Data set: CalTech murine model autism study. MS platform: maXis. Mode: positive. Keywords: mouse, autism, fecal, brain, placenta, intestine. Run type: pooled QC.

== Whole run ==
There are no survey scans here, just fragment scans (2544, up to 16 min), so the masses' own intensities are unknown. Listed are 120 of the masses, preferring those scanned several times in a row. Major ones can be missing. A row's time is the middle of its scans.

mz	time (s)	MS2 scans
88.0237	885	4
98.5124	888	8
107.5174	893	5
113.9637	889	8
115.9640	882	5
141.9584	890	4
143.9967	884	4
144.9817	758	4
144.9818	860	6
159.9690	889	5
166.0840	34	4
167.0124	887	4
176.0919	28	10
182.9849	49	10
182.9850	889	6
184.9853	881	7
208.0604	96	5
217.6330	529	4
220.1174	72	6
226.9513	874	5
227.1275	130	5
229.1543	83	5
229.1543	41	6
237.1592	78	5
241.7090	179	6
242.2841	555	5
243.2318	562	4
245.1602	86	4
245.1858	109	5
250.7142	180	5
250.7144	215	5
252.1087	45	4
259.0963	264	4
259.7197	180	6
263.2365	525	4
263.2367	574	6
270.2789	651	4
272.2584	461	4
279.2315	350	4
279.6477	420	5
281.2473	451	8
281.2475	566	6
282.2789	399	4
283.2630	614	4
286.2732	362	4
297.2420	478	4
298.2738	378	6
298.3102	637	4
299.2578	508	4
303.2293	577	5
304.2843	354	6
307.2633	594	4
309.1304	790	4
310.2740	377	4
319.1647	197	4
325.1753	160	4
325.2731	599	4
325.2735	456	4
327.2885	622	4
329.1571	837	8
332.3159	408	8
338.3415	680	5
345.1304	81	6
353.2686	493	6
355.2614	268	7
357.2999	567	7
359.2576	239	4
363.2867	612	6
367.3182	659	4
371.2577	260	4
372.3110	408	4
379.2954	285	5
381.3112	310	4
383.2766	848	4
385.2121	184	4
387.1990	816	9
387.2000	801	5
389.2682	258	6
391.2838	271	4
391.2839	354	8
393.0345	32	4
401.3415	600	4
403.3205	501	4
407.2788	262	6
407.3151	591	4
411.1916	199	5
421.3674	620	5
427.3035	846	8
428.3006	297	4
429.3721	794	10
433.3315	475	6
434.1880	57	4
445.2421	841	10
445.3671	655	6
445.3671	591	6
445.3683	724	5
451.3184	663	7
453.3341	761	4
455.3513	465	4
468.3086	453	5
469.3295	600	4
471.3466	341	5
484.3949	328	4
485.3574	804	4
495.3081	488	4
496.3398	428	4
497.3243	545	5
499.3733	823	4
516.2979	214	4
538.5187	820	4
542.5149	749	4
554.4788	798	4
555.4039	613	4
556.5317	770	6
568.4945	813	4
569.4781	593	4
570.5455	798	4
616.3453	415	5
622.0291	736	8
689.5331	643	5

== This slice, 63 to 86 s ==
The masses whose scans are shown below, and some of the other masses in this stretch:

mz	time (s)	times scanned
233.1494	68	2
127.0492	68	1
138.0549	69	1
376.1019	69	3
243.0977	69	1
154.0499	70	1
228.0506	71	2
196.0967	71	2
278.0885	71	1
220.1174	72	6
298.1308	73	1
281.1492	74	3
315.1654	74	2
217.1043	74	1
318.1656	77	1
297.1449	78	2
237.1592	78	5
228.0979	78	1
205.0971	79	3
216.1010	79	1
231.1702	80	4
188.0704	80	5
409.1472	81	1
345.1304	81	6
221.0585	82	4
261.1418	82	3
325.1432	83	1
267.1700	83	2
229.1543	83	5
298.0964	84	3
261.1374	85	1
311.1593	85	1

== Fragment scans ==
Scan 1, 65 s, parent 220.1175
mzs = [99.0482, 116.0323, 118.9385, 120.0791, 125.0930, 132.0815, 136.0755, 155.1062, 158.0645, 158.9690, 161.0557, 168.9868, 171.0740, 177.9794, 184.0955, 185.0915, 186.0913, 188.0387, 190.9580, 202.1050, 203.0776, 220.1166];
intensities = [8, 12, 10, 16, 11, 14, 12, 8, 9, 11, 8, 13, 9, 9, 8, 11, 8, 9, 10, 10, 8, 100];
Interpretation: Ion formula probably C9H18NO5+.

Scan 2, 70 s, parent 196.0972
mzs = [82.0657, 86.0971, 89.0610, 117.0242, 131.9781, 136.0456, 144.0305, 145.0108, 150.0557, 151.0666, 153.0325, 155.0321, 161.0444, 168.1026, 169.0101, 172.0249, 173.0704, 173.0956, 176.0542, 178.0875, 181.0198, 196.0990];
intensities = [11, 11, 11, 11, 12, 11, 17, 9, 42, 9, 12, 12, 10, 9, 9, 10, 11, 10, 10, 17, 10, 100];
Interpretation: Precursor loses H2O to 178.0875, CO to 168.1026, C2H6O to 150.0557. Small ions: 86.0971 C5H12N+, 82.0657 C5H8N+. Often a marker: 86.0971 (leucine or isoleucine immonium); isomers are possible. No confident formula. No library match.

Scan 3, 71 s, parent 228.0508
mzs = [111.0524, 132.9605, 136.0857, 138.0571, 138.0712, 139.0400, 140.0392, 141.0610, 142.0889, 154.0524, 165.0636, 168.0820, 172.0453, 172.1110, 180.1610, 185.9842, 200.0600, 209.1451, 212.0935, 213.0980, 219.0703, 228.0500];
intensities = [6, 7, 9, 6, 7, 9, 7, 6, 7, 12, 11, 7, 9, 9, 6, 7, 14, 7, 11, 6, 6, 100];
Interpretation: Ion formula probably C9H10NO6+. This scan alone may not settle the call.

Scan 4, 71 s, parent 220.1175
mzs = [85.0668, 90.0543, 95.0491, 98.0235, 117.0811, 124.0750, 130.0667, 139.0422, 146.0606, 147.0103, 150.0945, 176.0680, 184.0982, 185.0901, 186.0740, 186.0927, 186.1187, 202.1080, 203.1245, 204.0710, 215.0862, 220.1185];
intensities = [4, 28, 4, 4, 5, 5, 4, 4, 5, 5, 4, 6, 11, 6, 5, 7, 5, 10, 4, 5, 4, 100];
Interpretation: Tentatively pantothenic acid, CC(C)(CO)C(O)C(=O)NCCC(=O)O (C9H17NO5, [M+H]+).

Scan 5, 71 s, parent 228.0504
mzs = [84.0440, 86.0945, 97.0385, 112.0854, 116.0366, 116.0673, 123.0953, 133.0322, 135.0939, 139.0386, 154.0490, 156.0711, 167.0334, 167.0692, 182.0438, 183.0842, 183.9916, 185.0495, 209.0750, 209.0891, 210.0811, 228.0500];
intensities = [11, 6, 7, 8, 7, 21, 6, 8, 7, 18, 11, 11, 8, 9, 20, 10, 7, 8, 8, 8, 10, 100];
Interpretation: Ion formula probably C9H10NO6+.

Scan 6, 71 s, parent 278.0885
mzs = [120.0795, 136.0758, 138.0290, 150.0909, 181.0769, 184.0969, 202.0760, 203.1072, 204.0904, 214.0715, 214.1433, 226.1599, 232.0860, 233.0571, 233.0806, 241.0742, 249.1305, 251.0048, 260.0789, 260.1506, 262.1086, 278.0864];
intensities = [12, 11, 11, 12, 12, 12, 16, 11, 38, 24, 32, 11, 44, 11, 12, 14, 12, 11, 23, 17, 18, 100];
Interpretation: Precursor loses H2O to 260.0789, CH2O2 + H2O to 214.0715. Small ions: 138.0290 C5H4N3O2+, 136.0758 C8H10NO+. Often a marker: 136.0758 (tyrosine immonium); isomers are possible. No confident formula. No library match.

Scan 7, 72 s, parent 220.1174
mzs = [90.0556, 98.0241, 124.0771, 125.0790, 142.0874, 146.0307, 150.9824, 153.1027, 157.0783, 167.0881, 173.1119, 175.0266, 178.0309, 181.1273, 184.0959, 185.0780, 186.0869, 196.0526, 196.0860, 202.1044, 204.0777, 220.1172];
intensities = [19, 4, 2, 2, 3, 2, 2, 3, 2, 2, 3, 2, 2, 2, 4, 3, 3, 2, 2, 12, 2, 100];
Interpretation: Tentatively pantothenic acid, CC(C)(CO)C(O)C(=O)NCCC(=O)O (C9H17NO5, [M+H]+).

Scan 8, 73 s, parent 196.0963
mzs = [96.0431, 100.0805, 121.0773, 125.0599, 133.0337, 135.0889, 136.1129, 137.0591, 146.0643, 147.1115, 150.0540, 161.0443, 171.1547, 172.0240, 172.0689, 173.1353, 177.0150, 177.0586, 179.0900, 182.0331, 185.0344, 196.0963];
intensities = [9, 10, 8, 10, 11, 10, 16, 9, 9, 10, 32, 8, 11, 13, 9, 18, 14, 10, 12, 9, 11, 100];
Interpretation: Ion formula probably C10H14NO3+.

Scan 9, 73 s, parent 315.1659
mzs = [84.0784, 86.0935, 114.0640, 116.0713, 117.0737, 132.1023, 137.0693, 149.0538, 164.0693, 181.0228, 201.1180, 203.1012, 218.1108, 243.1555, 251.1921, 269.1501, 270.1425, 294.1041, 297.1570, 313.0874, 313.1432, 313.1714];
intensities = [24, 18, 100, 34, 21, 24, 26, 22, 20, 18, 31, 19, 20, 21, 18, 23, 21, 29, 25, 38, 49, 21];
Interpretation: Small ions: 132.1023 C6H14NO2+, 116.0713 C5H10NO2+. No confident formula. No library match.

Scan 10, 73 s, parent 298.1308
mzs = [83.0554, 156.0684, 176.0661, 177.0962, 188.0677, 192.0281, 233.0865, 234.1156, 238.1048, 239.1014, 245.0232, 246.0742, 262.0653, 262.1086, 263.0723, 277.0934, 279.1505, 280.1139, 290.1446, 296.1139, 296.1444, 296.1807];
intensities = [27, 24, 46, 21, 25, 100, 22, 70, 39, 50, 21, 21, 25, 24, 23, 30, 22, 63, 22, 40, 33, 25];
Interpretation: Precursor loses 2 H2O to 262.1086, CH2O2 + H2O to 234.1156. No confident formula. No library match.

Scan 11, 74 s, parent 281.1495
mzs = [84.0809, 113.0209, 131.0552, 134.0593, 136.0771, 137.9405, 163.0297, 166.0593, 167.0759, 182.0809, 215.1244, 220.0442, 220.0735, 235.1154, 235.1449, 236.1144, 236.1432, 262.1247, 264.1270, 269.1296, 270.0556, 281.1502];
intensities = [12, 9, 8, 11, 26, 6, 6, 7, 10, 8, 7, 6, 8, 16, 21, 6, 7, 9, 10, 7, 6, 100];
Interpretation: Ion formula probably C14H21N2O4+. This scan alone may not settle the call.

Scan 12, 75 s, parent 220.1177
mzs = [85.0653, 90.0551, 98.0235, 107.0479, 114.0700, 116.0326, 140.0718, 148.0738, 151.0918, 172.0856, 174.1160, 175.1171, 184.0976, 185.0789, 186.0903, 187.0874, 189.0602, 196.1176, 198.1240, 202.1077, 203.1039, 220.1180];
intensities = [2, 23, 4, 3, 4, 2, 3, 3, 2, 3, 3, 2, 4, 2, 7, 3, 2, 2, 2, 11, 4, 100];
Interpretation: Tentatively pantothenic acid, CC(C)(CO)C(O)C(=O)NCCC(=O)O (C9H17NO5, [M+H]+).
Assigned peaks: 220.1180 C9H18NO5+ precursor; 202.1077 C9H16NO4+; 98.0235 C4H4NO2+; 90.0551 C3H8NO2+; 85.0653 C5H9O+
Structure candidates for C9H17NO5 [M+H]+, most likely first: pantothenic acid, CC(C)(CO)C(O)C(=O)NCCC(=O)O (0.58); something else (0.42)

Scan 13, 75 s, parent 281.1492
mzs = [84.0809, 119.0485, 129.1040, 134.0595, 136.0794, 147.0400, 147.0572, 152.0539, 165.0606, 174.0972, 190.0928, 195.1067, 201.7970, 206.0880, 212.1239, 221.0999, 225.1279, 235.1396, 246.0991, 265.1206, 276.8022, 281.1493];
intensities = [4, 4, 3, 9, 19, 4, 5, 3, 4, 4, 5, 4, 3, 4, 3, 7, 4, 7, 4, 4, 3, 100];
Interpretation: The ion is C14H21N2O4+. This scan alone may not settle the call.

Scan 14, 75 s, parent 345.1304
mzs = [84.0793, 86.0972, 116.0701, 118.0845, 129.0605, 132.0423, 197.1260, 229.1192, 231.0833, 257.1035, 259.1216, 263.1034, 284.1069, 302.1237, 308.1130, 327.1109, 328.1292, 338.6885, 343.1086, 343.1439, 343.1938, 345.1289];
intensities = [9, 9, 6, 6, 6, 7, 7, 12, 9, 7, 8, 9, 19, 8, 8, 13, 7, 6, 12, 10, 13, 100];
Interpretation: Precursor loses HNCO to 302.1237. Small ions: 116.0701 C5H10NO2+. No confident formula. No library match.

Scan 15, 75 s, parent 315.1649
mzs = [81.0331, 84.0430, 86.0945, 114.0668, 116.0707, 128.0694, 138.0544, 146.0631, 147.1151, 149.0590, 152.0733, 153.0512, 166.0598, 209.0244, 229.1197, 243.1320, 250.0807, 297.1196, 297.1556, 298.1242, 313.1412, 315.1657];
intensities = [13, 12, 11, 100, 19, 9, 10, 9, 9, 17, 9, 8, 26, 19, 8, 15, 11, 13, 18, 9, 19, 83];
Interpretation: Small ions: 116.0707 C5H10NO2+. No confident formula. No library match.

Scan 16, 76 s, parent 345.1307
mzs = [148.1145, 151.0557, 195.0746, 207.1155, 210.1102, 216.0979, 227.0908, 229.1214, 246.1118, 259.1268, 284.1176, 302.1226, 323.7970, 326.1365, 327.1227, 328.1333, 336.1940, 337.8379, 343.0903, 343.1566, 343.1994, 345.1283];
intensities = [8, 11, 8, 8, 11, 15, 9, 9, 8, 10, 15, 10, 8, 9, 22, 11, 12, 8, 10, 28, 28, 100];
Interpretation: Ion formula probably C17H22NaO6+.

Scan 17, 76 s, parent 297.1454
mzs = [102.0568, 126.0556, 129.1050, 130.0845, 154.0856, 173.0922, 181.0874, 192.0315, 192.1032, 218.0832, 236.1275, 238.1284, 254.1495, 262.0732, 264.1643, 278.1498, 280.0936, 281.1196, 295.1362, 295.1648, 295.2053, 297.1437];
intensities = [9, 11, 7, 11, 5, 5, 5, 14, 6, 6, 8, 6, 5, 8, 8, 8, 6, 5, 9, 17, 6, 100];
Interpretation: Small ions: 126.0556 C6H8NO2+. No confident formula. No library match.

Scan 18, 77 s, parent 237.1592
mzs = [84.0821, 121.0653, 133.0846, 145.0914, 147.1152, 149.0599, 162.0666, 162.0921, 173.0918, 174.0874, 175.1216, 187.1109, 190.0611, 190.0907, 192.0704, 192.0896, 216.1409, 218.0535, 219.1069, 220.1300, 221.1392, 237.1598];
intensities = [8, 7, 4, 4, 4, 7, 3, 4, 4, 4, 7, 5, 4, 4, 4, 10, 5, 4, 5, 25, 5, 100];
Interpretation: Ion formula probably C13H21N2O2+.

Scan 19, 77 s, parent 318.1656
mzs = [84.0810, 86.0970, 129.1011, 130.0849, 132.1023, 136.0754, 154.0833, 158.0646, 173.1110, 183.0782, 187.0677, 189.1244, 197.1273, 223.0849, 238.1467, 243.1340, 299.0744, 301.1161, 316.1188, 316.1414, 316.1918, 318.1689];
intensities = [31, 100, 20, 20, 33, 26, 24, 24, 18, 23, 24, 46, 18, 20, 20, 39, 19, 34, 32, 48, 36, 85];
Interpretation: Precursor loses C2H5NO2 to 243.1340. Small ions: 132.1023 C6H14NO2+, 86.0970 C5H12N+, 84.0810 C5H10N+. Often a marker: 86.0970 (leucine or isoleucine immonium), 84.0810 (lysine or pipecolate immonium); isomers are possible. No confident formula. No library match.

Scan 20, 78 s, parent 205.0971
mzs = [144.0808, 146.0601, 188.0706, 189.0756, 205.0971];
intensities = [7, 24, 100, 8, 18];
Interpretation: Likely formula C11H12N2O2 ([M+H]+, ion C11H13N2O2+). This scan alone may not settle the call.
Assigned peaks: 205.0971 C11H13N2O2+ precursor; 188.0706 C11H10NO2+; 146.0601 C9H8NO+; 144.0808 C10H10N+
Structure candidates for C11H12N2O2 [M+H]+, most likely first: 2-(1H-indol-3-ylmethylamino)acetic acid, O=C(O)CNCc1c[nH]c2ccccc12 (0.16); Tryptophan, NC(Cc1c[nH]c2ccccc12)C(=O)O (0.05); something else (0.79)

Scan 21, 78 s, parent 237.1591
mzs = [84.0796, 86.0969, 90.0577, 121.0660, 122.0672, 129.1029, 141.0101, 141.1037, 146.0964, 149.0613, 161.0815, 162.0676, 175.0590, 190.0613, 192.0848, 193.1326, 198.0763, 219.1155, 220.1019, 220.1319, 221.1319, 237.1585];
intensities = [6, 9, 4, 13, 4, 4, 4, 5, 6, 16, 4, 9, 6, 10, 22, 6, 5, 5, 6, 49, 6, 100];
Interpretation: Ion formula probably C13H21N2O2+.

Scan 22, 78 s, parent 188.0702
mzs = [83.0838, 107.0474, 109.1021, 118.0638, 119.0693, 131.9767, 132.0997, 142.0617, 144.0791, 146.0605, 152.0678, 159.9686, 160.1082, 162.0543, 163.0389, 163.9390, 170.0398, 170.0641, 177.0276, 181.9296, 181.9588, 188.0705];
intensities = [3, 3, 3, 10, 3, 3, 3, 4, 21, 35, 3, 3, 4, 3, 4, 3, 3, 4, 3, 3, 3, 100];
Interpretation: Appears at about the same time as scan 20, and the two masses fit one molecule, C11H12N2O2, as [M+H]+ there and [M+H-NH3]+ here. The ion is then C11H10NO2+.

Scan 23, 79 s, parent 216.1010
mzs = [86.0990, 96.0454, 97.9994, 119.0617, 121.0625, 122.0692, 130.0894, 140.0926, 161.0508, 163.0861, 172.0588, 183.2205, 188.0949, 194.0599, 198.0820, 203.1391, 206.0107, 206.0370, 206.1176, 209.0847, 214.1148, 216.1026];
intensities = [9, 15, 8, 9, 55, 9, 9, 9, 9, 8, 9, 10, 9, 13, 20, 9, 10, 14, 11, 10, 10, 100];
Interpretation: Ion formula probably C13H14NO2+. This scan alone may not settle the call.

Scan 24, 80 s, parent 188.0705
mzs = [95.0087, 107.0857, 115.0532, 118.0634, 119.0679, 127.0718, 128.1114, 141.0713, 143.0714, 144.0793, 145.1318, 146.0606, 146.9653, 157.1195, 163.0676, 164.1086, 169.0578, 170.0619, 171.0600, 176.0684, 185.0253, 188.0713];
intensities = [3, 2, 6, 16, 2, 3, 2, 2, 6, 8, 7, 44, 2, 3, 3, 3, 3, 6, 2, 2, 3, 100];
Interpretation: Elutes with scan 20, and the two masses fit one molecule, C11H12N2O2, as [M+H]+ there and [M+H-NH3]+ here. The ion is then C11H10NO2+.
Assigned peaks: 188.0713 C11H10NO2+ precursor; 146.0606 C9H8NO+; 115.0532 C9H7+

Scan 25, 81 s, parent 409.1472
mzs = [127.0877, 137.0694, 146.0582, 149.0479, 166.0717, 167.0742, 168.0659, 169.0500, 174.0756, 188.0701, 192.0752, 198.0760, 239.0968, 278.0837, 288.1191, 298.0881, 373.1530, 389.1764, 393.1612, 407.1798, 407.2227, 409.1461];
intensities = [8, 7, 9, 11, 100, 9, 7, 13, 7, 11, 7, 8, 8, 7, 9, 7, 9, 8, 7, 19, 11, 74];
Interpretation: Small ions: 168.0659 C8H10NO3+. No confident formula. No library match.

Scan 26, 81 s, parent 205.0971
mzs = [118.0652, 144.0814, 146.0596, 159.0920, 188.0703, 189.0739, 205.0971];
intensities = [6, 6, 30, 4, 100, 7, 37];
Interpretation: Neutral formula C11H12N2O2 ([M+H]+); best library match Tryptophan, SMILES NC(Cc1c[nH]c2ccccc12)C(=O)O. Ambiguous: O=C(O)CNCc1c[nH]c2ccccc12 fits too.
Assigned peaks: 205.0971 C11H13N2O2+ precursor; 188.0703 C11H10NO2+; 159.0920 C10H11N2+; 146.0596 C9H8NO+; 144.0814 C10H10N+; 118.0652 C8H8N+

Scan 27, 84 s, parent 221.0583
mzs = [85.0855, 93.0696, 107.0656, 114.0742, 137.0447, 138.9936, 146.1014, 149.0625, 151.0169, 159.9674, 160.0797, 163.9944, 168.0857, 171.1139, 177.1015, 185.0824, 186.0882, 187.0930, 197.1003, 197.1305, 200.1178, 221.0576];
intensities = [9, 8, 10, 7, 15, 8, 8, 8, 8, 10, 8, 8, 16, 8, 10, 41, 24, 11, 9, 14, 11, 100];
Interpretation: Ion formula probably C10H10ClN4+. This scan alone may not settle the call.

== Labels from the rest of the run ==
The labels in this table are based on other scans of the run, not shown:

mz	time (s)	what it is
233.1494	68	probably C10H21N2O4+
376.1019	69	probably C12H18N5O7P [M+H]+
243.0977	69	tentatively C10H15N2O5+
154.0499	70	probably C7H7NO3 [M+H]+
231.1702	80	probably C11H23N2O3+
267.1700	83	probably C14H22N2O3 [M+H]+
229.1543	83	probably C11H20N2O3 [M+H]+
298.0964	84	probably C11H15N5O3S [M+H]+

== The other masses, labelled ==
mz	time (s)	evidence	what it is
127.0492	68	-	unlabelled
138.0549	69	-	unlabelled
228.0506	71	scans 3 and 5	tentatively C9H10NO6+
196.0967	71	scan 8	tentatively C10H14NO3+
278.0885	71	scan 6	unlabelled
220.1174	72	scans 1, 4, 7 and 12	tentatively pantothenic acid, C9H17NO5 [M+H]+
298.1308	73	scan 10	unlabelled
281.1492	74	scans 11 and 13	tentatively C14H21N2O4+
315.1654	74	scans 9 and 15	unlabelled
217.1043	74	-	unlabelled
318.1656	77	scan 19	unlabelled
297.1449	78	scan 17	unlabelled
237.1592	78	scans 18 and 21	tentatively C13H21N2O2+
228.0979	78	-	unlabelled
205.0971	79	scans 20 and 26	putatively Tryptophan or an isomer, C11H12N2O2 [M+H]+
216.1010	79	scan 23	tentatively C13H14NO2+
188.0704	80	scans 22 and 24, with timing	probably [M+H-NH3]+ of the molecule that gives 205.0971 (putatively Tryptophan or an isomer)
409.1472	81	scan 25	unlabelled
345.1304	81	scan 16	tentatively C17H22NaO6+
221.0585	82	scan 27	tentatively C10H10ClN4+
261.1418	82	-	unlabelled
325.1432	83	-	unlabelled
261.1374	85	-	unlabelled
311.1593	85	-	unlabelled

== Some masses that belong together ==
- At 79 s, 2 masses probably come from one molecule, putatively Tryptophan or an isomer (C11H12N2O2): 205.0971 [M+H]+ and 188.0704 [M+H-NH3]+.